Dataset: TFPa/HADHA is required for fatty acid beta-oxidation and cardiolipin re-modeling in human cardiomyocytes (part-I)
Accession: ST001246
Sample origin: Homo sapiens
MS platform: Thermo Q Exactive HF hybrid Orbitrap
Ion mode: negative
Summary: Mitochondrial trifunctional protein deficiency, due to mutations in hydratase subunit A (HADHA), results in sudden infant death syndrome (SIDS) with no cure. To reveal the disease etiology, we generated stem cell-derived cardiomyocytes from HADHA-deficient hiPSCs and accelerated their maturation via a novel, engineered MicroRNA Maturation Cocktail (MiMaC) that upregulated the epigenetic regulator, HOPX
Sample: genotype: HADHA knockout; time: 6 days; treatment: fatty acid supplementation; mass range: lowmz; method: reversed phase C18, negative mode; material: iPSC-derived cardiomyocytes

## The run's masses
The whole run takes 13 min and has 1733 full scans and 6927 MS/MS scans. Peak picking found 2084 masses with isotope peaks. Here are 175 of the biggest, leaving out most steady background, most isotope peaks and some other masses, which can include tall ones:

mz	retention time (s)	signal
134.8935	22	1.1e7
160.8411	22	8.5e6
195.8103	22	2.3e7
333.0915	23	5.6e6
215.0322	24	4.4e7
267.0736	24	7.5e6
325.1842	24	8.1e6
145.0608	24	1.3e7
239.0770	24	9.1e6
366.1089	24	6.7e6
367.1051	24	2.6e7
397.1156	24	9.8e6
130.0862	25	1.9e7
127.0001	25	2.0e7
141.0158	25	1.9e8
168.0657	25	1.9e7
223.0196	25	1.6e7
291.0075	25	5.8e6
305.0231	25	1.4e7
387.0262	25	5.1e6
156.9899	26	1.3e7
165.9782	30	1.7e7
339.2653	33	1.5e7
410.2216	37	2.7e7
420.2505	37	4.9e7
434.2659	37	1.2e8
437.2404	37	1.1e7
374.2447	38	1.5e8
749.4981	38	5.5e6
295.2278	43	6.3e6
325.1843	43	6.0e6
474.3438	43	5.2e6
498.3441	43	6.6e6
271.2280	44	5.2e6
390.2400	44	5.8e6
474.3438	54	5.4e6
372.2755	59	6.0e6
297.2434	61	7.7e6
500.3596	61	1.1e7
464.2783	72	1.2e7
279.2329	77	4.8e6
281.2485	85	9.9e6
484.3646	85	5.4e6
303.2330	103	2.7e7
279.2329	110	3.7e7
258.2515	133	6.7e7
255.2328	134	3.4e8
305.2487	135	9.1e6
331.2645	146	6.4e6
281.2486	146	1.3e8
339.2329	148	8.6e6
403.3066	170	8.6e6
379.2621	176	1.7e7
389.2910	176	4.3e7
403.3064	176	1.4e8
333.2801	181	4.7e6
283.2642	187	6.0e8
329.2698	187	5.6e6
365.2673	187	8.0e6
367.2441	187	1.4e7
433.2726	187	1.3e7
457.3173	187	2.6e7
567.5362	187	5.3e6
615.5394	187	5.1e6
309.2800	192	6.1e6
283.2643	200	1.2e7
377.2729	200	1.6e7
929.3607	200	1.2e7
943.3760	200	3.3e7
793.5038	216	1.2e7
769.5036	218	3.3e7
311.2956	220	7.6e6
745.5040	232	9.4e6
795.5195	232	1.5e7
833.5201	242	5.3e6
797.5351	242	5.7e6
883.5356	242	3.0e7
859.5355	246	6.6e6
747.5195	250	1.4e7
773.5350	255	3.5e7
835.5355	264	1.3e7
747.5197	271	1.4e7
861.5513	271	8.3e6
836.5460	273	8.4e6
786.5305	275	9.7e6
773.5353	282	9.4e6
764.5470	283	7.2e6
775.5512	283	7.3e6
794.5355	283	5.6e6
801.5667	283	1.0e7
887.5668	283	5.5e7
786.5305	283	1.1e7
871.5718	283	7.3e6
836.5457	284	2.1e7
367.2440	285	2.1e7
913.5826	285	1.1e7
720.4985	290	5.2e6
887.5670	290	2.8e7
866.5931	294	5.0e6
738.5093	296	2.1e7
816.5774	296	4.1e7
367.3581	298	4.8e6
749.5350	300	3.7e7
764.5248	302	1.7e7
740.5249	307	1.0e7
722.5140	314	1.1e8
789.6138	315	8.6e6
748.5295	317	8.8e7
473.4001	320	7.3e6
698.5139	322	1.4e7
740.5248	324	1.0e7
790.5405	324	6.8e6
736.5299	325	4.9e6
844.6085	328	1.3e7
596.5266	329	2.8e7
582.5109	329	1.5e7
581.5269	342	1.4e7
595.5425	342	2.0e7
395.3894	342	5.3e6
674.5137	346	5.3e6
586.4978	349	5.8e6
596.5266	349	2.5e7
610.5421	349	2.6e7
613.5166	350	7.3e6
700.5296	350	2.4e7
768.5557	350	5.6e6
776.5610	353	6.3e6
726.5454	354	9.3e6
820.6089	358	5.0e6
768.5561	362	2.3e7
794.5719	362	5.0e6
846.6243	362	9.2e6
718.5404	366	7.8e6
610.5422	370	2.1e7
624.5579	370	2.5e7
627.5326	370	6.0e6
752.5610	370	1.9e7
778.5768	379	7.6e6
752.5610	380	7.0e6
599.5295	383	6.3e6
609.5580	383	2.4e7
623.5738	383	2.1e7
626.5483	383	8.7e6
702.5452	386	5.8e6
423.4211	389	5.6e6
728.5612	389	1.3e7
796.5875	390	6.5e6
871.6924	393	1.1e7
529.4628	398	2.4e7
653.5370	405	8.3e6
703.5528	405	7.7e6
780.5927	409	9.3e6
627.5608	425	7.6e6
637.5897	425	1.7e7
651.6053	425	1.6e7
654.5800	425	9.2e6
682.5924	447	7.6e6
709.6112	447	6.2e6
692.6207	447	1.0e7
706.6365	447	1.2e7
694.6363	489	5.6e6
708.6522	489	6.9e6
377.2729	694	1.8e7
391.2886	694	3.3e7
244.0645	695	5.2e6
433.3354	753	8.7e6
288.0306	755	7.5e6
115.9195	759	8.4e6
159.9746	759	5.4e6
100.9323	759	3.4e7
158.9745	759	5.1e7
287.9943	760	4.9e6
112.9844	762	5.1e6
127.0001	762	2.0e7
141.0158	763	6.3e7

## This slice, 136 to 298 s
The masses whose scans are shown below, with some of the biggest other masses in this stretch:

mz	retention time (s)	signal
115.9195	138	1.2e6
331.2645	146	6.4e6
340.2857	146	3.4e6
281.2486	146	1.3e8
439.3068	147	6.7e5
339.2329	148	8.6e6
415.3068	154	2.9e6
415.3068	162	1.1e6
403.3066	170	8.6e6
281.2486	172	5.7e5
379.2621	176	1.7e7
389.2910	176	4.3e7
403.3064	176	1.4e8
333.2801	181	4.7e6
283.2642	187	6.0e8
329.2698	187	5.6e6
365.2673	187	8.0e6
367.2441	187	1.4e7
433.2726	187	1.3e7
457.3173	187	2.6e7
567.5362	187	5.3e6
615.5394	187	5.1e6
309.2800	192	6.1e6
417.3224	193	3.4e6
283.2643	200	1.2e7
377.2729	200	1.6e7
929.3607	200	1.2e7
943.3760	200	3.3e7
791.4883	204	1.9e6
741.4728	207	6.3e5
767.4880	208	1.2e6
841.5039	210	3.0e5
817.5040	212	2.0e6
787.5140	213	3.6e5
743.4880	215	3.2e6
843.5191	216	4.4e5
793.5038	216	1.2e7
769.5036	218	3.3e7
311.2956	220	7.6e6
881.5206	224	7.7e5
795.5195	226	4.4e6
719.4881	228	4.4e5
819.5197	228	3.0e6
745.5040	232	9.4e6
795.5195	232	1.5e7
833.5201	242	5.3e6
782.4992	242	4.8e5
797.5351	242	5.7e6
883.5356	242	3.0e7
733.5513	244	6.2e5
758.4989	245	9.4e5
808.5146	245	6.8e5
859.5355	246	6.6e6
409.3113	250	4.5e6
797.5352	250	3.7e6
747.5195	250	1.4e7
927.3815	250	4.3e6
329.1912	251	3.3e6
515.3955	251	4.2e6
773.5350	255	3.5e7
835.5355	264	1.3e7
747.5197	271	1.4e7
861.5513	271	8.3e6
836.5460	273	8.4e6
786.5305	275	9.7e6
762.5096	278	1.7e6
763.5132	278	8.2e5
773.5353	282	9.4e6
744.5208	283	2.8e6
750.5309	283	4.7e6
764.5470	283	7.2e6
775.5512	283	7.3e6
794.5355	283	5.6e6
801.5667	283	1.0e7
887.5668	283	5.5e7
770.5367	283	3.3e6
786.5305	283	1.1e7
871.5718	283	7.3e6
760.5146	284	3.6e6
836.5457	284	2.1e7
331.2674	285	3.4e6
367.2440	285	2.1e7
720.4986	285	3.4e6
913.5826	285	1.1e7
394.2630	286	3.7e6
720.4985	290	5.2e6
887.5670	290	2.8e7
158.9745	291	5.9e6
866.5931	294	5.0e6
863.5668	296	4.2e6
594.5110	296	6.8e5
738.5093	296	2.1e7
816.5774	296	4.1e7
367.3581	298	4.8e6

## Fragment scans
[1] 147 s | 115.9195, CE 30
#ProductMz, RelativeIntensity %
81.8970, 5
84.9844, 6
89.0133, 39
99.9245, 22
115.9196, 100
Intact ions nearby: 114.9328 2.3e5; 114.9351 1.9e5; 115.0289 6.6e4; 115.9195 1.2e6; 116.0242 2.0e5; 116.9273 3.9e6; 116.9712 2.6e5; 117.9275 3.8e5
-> Likely inorganic or metal-containing ion. Estimated probability 0.65.

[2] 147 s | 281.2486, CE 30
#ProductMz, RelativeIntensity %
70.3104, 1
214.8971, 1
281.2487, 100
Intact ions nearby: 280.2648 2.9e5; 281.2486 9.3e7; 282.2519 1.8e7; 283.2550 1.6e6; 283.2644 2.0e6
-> Best ion formula, uncertain: C18H33O2-. Another ion of the same compound would help confirm this.

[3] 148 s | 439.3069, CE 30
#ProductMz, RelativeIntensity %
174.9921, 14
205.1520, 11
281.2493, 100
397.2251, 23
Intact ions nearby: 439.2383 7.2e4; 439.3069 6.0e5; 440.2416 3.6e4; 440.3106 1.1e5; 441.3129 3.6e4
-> Composition C25H43O6-; not identified further. A better scan would help confirm this. Estimated probability 0.92.
Fragment ions: 281.2493 C18H33O2-

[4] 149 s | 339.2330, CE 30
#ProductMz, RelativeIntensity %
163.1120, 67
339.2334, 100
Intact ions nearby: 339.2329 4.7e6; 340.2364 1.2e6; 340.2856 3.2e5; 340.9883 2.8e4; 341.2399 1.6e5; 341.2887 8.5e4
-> Tentatively 2,2`-Methylenebis(6-tert-butyl-p-cresol), Cc1cc(Cc2cc(C)cc(C(C)(C)C)c2O)c(O)c(C(C)(C)C)c1 or a related isomer (C23H32O2, [M-H]-). Estimated probability 0.54. Likely class: Benzene and substituted derivatives. A better scan would help confirm this.
Chance of each structure for C23H32O2 [M-H]-: 2,2`-Methylenebis(6-tert-butyl-p-cresol), Cc1cc(Cc2cc(C)cc(C(C)(C)C)c2O)c(O)c(C(C)(C)C)c1, p=0.37; other, p=0.63
Fragment ions: 339.2334 C23H31O2- precursor; 163.1120 C11H15O-

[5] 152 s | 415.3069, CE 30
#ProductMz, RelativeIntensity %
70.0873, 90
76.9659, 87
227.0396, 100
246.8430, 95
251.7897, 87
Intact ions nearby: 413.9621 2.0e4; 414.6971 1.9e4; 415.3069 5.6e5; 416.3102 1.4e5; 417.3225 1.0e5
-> Best ion formula, uncertain: C23H43O6-. Much of the strong signal is not assigned to this ion.

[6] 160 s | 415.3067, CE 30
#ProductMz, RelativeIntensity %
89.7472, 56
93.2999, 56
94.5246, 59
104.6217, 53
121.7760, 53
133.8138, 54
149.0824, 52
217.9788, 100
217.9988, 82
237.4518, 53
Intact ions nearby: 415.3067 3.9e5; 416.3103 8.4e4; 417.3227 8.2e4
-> Best ion formula, uncertain: C23H43O6-. Much of the strong signal is not assigned to this ion.

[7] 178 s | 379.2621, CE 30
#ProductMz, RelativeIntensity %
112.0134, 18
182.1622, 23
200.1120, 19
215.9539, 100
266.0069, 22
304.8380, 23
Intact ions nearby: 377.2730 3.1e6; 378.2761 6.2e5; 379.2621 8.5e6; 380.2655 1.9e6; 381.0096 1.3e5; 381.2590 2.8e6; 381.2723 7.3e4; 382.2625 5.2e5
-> Best ion formula, uncertain: C24H36NaO2-. Another ion of the same compound would help confirm this. Much of the strong signal is not assigned to this ion.

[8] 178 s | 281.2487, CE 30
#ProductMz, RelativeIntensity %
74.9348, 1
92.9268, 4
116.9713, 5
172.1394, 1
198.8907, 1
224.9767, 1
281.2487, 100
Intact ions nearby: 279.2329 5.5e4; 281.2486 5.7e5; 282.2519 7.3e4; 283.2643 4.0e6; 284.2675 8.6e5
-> Likely inorganic or metal-containing ion. Estimated probability 0.80.

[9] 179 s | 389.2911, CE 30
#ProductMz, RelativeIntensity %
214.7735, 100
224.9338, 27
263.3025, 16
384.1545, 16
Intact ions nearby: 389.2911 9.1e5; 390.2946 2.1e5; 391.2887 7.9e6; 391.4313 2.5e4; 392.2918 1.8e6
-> Best ion formula, uncertain: C21H41O6-. Another ion of the same compound would help confirm this. Much of the strong signal is not assigned to this ion.

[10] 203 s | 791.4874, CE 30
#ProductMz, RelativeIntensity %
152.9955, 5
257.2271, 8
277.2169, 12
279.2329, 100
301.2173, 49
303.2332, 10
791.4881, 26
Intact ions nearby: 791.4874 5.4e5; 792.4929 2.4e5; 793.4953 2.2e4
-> The fragments point to phosphatidylglycerol (or its isomer BMP): PG 18:2_20:5, C44H73O10P, [M-H]-. Chain lengths come from the fragments; sn-positions and double-bond positions are open.
Fragment ions: 791.4881 C44H72O10P- precursor; 303.2332 C20H31O2-; 301.2173 C20H29O2-; 279.2329 C18H31O2-; 277.2169 C18H29O2-; 257.2271 C19H29-; 152.9955 C3H6O5P-

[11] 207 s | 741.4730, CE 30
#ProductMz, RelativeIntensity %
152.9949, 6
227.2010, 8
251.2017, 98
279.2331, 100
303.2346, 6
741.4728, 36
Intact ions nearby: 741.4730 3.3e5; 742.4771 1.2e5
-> Level 3: PG 16:2_18:2 | C40H71O10P | [M-H]-. Chain lengths come from the fragments; sn-positions and double-bond positions are open.
Fragment ions: 741.4728 C40H70O10P- precursor; 279.2331 C18H31O2-; 251.2017 C16H27O2-; 227.2010 C14H27O2-; 152.9949 C3H6O5P-

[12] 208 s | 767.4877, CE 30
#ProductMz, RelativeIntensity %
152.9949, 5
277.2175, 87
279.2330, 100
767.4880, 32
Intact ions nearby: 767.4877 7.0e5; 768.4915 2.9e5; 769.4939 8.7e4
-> Ion C42H72O10P-, likely [M-H]- of C42H73O10P; structure open. Estimated probability 1.00. Likely class: Glycerophospholipids.
Fragment ions: 767.4880 C42H72O10P- precursor; 279.2330 C18H31O2-; 277.2175 C18H29O2-; 152.9949 C3H6O5P-

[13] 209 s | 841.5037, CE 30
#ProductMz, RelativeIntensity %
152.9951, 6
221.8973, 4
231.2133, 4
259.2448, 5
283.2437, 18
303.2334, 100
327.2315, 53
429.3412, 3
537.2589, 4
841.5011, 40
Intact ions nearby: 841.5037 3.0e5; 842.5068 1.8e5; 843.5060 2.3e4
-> Fragments are those of a phosphatidylglycerol (or its isomer BMP). Mass fits PG 20:4_22:6, C48H75O10P, as [M-H]-.
Fragment ions: 841.5011 C48H74O10P- precursor; 327.2315 C15H36O5P-; 303.2334 C20H31O2-; 283.2437 C21H31-; 152.9951 C3H6O5P-

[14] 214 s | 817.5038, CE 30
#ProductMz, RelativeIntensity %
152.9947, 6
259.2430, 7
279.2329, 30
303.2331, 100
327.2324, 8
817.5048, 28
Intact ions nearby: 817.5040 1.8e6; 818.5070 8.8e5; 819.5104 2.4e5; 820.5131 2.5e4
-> Level 3: PG 20:4_20:4 | C46H75O10P | [M-H]-. Chain lengths come from the fragments; sn-positions and double-bond positions are open.
Fragment ions: 817.5048 C46H74O10P- precursor; 327.2324 C22H31O2-; 303.2331 C20H31O2-; 279.2329 C18H31O2-; 259.2430 C19H31-

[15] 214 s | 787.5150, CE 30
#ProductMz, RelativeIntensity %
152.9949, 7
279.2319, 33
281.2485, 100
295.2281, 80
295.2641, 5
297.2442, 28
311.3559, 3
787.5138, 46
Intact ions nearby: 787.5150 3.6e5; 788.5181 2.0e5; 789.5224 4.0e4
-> Ion C42H76O11P-, likely [M-H]- of C42H77O11P; structure open. Estimated probability 1.00. Likely class: Glycerophospholipids.
Fragment ions: 787.5138 C42H76O11P- precursor; 297.2442 C18H33O3-; 295.2641 C19H35O2-; 295.2281 C18H31O3-; 281.2485 C18H33O2-; 152.9949 C3H6O5P-

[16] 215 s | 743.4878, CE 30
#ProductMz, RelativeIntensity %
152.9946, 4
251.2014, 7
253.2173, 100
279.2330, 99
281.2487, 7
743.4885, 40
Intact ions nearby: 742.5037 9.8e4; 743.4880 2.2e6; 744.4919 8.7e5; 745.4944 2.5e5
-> PG 16:1_18:2, C40H73O10P, [M-H]-; phosphatidylglycerol (or its isomer BMP) by its class-specific fragments. Chain lengths come from the fragments; sn-positions and double-bond positions are open.
Fragment ions: 743.4885 C40H72O10P- precursor; 281.2487 C18H33O2-; 279.2330 C18H31O2-; 253.2173 C16H29O2-; 251.2014 C16H27O2-

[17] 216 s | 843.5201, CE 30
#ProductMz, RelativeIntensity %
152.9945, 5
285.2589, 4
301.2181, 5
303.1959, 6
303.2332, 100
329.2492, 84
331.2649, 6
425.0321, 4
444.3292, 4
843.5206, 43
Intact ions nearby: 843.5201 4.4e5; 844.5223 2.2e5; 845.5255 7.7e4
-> Lipid: PG 20:4_22:5 (C48H77O10P, [M-H]-).
Fragment ions: 843.5206 C48H76O10P- precursor; 331.2649 C22H35O2-; 329.2492 C22H33O2-; 303.2332 C20H31O2-; 303.1959 C19H27O3-; 301.2181 C20H29O2-; 285.2589 C21H33-

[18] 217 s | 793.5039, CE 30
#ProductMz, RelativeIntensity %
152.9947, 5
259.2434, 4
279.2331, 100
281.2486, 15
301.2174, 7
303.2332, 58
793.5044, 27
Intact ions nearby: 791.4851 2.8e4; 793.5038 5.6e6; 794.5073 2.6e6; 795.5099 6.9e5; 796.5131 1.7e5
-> phosphatidylglycerol (or its isomer BMP); PG 18:2_20:4; C44H75O10P; [M-H]-. Double-bond positions are not determined.
Fragment ions: 793.5044 C44H74O10P- precursor; 303.2332 C20H31O2-; 301.2174 C20H29O2-; 281.2486 C18H33O2-; 279.2331 C18H31O2-; 259.2434 C19H31-

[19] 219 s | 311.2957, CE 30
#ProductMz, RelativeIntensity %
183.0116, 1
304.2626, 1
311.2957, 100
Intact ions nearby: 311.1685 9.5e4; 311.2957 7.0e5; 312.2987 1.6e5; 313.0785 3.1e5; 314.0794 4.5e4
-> Composition C20H39O2-; not identified further. May be an in-source fragment.

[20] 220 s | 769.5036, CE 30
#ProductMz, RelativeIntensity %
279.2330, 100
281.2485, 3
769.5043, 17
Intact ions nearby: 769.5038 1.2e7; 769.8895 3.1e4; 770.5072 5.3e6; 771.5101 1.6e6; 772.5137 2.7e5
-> [M-H]- of PG 18:2_18:2, C42H75O10P (rule-based lipid annotation). Chain lengths come from the fragments; sn-positions and double-bond positions are open.
Fragment ions: 769.5043 C42H74O10P- precursor; 279.2330 C18H31O2-

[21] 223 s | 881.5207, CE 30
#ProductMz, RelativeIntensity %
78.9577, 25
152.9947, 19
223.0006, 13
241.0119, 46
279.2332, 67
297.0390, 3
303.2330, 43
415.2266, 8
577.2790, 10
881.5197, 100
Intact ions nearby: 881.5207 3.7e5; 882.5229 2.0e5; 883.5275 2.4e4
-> Lipid: PI 18:2_20:4 (C47H79O13P, [M-H]-). Chain lengths come from the fragments; sn-positions and double-bond positions are open.
Fragment ions: 881.5197 C47H78O13P- precursor; 577.2790 C27H46O11P-; 303.2330 C20H31O2-; 297.0390 C9H14O9P-; 279.2332 C18H31O2-; 241.0119 C6H10O8P-; 223.0006 C6H8O7P-

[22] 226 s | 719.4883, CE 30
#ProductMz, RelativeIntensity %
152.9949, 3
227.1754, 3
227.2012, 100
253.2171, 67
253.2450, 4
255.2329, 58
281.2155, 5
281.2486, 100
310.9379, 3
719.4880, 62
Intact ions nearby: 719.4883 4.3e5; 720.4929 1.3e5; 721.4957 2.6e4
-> Level 3: PG 32:1 | C38H73O10P | [M-H]-.
Fragment ions: 719.4880 C38H72O10P- precursor; 281.2486 C18H33O2-; 255.2329 C16H31O2-; 253.2171 C16H29O2-; 227.2012 C14H27O2-

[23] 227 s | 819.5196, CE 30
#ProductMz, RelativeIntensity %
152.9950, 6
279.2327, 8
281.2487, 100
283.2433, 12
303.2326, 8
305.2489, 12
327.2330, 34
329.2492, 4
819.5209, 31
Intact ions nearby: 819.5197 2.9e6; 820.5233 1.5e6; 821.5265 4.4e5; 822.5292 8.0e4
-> Lipid: PG 18:1_22:6 (C46H77O10P, [M-H]-). Chain lengths come from the fragments; sn-positions and double-bond positions are open.
Fragment ions: 819.5209 C46H76O10P- precursor; 327.2330 C22H31O2-; 305.2489 C20H33O2-; 303.2326 C20H31O2-; 283.2433 C21H31-; 281.2487 C18H33O2-; 279.2327 C18H31O2-; 152.9950 C3H6O5P-

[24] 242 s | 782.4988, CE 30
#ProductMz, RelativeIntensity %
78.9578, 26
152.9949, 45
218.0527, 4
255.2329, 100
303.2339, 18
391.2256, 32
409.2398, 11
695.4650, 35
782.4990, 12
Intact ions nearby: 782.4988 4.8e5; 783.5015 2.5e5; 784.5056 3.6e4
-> Level 3: PS 16:0_20:4 | C42H74NO10P | [M-H]-. Double-bond positions are not determined.
Fragment ions: 782.4990 C42H73NO10P- precursor; 695.4650 C39H68O8P- loss of C3H5NO2; 391.2256 C19H36O6P-; 303.2339 C20H31O2-; 255.2329 C16H31O2-; 152.9949 C3H6O5P-

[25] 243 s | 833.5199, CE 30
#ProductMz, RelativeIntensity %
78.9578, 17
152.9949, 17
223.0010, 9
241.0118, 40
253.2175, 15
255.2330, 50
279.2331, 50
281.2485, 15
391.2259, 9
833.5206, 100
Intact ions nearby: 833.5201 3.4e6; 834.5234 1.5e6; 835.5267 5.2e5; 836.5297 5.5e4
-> The fragments point to phosphatidylinositol: PI 16:0_18:2, C43H79O13P, [M-H]-. Double-bond positions are not determined.
Fragment ions: 833.5206 C43H78O13P- precursor; 391.2259 C19H36O6P-; 281.2485 C18H33O2-; 279.2331 C18H31O2-; 255.2330 C16H31O2-; 253.2175 C16H29O2-; 241.0118 C6H10O8P-; 223.0010 C6H8O7P-; 152.9949 C3H6O5P-

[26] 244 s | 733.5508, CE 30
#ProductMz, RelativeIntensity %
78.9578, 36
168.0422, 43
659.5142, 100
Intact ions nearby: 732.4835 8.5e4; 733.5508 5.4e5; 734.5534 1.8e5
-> Lipid SM 32:1;O2 (C37H75N2O6P, [M+CH3COO]-); chains and positions are not fixed. Estimated probability 1.00.
Fragment ions: 659.5142 C36H72N2O6P- loss of C3H6O2; 168.0422 C4H11NO4P-

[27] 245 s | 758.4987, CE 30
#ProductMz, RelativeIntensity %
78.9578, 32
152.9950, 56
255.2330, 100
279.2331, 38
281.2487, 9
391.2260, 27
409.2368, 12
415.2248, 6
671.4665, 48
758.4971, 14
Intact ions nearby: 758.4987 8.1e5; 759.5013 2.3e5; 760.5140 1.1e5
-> [M-H]- of PS 16:0_18:2, C40H74NO10P (rule-based lipid annotation). Double-bond positions are not determined.
Fragment ions: 758.4971 C40H73NO10P- precursor; 671.4665 C37H68O8P- loss of C3H5NO2; 415.2248 C21H36O6P-; 409.2368 C19H38O7P-; 391.2260 C19H36O6P-; 281.2487 C18H33O2-; 279.2331 C18H31O2-; 255.2330 C16H31O2-; 152.9950 C3H6O5P-

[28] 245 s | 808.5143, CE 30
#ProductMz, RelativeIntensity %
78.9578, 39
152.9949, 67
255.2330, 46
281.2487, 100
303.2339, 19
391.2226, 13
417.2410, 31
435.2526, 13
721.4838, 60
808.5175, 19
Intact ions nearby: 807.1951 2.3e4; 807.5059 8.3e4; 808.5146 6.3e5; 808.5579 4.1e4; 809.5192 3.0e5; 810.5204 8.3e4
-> Level 3: PS 38:5 | C44H76NO10P | [M-H]-. Only the total of carbons and double bonds is known.
Fragment ions: 808.5175 C44H75NO10P- precursor; 435.2526 C21H40O7P-; 417.2410 C21H38O6P-; 281.2487 C18H33O2-; 255.2330 C16H31O2-; 152.9949 C3H6O5P-

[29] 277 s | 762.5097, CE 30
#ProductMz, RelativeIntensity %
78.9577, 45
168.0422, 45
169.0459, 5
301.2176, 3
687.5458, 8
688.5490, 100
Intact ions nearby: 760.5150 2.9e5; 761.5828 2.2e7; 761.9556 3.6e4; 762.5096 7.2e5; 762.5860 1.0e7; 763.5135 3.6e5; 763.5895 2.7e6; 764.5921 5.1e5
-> Best ion formula, uncertain: C43H73NO8P-. Much of the strong signal is not assigned to this ion. The spectrum may be mixed.

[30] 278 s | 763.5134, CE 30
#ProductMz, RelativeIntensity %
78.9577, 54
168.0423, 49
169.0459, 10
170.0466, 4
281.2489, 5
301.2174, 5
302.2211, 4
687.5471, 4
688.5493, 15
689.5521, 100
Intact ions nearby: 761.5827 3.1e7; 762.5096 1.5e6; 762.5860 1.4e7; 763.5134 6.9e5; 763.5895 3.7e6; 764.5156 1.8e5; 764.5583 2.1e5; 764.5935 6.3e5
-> Best ion formula, uncertain: C43H73NO8P-. The selected precursor is its M+1 isotope peak. The spectrum may be mixed.

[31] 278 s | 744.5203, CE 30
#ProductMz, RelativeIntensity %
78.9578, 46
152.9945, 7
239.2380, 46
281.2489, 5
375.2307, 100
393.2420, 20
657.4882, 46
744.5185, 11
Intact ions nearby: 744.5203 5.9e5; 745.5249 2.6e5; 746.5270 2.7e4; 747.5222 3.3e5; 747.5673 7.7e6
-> Ion C40H75NO9P-, likely [M-H]- of C40H76NO9P; structure open. Estimated probability 0.99. Likely class: Glycerophospholipids.
Fragment ions: 744.5185 C40H75NO9P- precursor; 657.4882 C37H70O7P- loss of C3H5NO2; 393.2420 C19H38O6P-; 375.2307 C19H36O5P-; 281.2489 C18H33O2-; 239.2380 C16H31O-

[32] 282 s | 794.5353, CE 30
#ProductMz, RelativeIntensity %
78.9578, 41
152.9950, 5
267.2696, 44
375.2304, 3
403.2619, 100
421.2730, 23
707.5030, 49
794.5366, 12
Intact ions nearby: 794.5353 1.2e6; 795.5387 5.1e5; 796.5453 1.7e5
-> Tentatively the lipid PS O-38:5 (C44H78NO9P, [M-H]-). Estimated probability 0.55.
Fragment ions: 794.5366 C44H77NO9P- precursor; 707.5030 C41H72O7P- loss of C3H5NO2; 421.2730 C21H42O6P-; 403.2619 C21H40O5P-; 267.2696 C18H35O-; 152.9950 C3H6O5P-

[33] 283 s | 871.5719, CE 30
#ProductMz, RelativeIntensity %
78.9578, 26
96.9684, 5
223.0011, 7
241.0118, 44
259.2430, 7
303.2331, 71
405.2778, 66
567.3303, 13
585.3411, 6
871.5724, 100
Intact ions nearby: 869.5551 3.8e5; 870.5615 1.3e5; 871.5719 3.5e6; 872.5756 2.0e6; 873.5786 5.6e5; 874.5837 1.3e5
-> Probably PI O-38:4, C47H85O12P, as [M-H]-. Estimated probability 0.82.
Fragment ions: 871.5724 C47H84O12P- precursor; 585.3411 C27H54O11P-; 567.3303 C27H52O10P-; 405.2778 C21H42O5P-; 303.2331 C20H31O2-; 259.2430 C19H31-; 241.0118 C6H10O8P-; 223.0011 C6H8O7P-

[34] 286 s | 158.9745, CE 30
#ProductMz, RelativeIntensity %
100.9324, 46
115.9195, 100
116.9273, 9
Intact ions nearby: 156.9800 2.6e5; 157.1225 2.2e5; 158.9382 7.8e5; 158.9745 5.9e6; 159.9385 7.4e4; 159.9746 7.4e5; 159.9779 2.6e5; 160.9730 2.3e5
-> Likely inorganic or metal-containing ion. Estimated probability 0.80.

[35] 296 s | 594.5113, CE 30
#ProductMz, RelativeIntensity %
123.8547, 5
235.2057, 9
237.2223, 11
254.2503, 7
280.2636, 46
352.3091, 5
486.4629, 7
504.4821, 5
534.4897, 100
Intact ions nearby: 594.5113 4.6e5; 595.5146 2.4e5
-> Tentatively the lipid Cer 34:2;O2 (C34H65NO3, [M+CH3COO]-). Estimated probability 0.64.
Fragment ions: 534.4897 C34H64NO3- loss of C2H4O2; 280.2636 C18H34NO-; 237.2223 C16H29O-; 235.2057 C16H27O-

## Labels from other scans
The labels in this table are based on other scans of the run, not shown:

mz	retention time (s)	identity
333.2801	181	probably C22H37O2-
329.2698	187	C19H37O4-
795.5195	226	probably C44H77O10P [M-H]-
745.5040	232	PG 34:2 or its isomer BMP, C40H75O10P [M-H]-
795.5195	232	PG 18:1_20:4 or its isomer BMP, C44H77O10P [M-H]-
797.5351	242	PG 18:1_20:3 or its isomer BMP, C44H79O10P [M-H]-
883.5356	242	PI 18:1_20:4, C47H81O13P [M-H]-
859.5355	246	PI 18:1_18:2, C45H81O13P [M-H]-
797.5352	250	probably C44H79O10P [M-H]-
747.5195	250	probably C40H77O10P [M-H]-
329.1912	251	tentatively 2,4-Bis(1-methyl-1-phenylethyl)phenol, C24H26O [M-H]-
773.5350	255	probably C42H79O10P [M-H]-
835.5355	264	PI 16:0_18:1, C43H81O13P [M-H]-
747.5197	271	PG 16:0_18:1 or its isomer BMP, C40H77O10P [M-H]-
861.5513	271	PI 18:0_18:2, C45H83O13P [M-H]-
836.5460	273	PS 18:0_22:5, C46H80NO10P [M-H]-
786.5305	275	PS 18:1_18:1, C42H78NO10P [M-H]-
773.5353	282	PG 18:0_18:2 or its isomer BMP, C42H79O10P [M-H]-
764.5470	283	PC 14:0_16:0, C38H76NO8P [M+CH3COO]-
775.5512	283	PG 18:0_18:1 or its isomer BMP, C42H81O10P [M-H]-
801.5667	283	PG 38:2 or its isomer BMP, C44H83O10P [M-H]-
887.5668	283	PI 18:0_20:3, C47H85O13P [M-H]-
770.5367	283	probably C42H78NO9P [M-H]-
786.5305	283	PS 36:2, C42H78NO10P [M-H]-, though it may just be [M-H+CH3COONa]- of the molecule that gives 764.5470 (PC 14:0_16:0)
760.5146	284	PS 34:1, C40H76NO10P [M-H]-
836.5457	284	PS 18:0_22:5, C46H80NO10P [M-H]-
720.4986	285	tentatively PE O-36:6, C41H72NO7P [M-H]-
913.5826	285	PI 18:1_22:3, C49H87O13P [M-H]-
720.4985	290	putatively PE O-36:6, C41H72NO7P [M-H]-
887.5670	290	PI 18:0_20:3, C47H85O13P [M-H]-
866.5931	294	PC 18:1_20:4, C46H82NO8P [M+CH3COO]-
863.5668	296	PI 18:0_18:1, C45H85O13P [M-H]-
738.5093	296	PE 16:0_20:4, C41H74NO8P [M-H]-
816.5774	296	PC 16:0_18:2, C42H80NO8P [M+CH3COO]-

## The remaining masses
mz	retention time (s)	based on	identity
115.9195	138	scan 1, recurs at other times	probably an inorganic or metal-containing ion (perhaps background, or a peak's tail)
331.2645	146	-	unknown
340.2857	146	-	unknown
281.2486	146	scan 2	tentatively C18H33O2-
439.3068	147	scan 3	probably C25H43O6-
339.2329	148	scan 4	tentatively 2,2`-Methylenebis(6-tert-butyl-p-cresol) or an isomer, C23H32O2 [M-H]-, usually a lab contaminant
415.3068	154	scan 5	tentatively C23H43O6- (the spectrum may be mixed)
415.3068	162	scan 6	tentatively C23H43O6- (the spectrum may be mixed)
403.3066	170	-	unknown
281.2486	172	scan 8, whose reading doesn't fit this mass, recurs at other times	unknown (perhaps background, or a peak's tail)
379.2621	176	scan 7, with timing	tentatively C24H36NaO2- (the spectrum may be mixed), though it may just be [M+Cl]- of the molecule that gives 389.2910 (tentatively C20H40O4)
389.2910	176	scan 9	tentatively C21H41O6- (the spectrum may be mixed), which with 403.3064 fits [M+HCOO]- of C20H40O4
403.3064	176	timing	probably [M+CH3COO]- of the molecule that gives 389.2910 (tentatively C20H40O4)
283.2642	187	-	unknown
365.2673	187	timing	probably [M-H+CH3COONa]- of the molecule that gives 329.2698 (C18H36O2)
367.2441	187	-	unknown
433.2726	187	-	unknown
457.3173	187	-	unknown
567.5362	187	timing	probably [2M-H]- of the molecule that gives 329.2698 (C18H36O2)
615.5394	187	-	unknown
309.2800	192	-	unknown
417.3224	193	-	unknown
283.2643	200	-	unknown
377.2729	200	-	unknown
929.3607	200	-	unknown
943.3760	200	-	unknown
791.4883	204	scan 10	PG 18:2_20:5 or its isomer BMP, C44H73O10P [M-H]-
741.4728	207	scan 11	PG 16:2_18:2 or its isomer BMP, C40H71O10P [M-H]-
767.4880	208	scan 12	probably C42H73O10P [M-H]-
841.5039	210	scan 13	PG 20:4_22:6 or its isomer BMP, C48H75O10P [M-H]-
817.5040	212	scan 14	PG 20:4_20:4 or its isomer BMP, C46H75O10P [M-H]-
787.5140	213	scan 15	probably C42H77O11P [M-H]-
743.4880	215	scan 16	PG 16:1_18:2 or its isomer BMP, C40H73O10P [M-H]-
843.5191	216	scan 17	PG 20:4_22:5 or its isomer BMP, C48H77O10P [M-H]-
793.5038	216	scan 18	PG 18:2_20:4 or its isomer BMP, C44H75O10P [M-H]-
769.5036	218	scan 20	PG 18:2_18:2 or its isomer BMP, C42H75O10P [M-H]-
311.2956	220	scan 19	probably C20H39O2-
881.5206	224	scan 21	PI 18:2_20:4, C47H79O13P [M-H]-
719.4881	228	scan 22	PG 32:1 or its isomer BMP, C38H73O10P [M-H]-
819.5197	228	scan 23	PG 18:1_22:6 or its isomer BMP, C46H77O10P [M-H]-
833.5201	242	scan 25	PI 16:0_18:2, C43H79O13P [M-H]-
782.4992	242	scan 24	PS 16:0_20:4, C42H74NO10P [M-H]-
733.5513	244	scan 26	SM 32:1;O2, C37H75N2O6P [M+CH3COO]-
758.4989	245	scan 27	PS 16:0_18:2, C40H74NO10P [M-H]-
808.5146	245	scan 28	PS 38:5, C44H76NO10P [M-H]-
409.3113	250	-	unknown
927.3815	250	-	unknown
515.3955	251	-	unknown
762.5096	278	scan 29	tentatively C43H73NO8P- (the spectrum may be mixed)
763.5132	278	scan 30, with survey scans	probably an isotope peak of 762.5096
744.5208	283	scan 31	probably C40H76NO9P [M-H]-
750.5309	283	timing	probably [M+HCOO]- of the molecule that gives 764.5470 (PC 14:0_16:0)
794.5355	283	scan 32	tentatively PS O-38:5, C44H78NO9P [M-H]-
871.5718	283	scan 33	likely PI O-38:4, C47H85O12P [M-H]-
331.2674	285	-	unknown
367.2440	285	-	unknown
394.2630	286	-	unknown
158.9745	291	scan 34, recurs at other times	probably an inorganic or metal-containing ion (perhaps background, or a peak's tail)
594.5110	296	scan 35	tentatively Cer 34:2;O2, C34H65NO3 [M+CH3COO]-
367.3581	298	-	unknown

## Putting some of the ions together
- At 176 s, 2 masses probably come from one molecule, C20H40O4: 389.2910 [M+HCOO]- and 403.3064 [M+CH3COO]-.
- At 187 s, 3 masses probably come from one molecule, C18H36O2: 329.2698 [M+HCOO]-, 365.2673 [M-H+CH3COONa]- and 567.5362 [2M-H]-.
- At 283 s, 2 masses probably come from one molecule, PC 14:0_16:0 (C38H76NO8P): 764.5470 [M+CH3COO]- and 750.5309 [M+HCOO]-.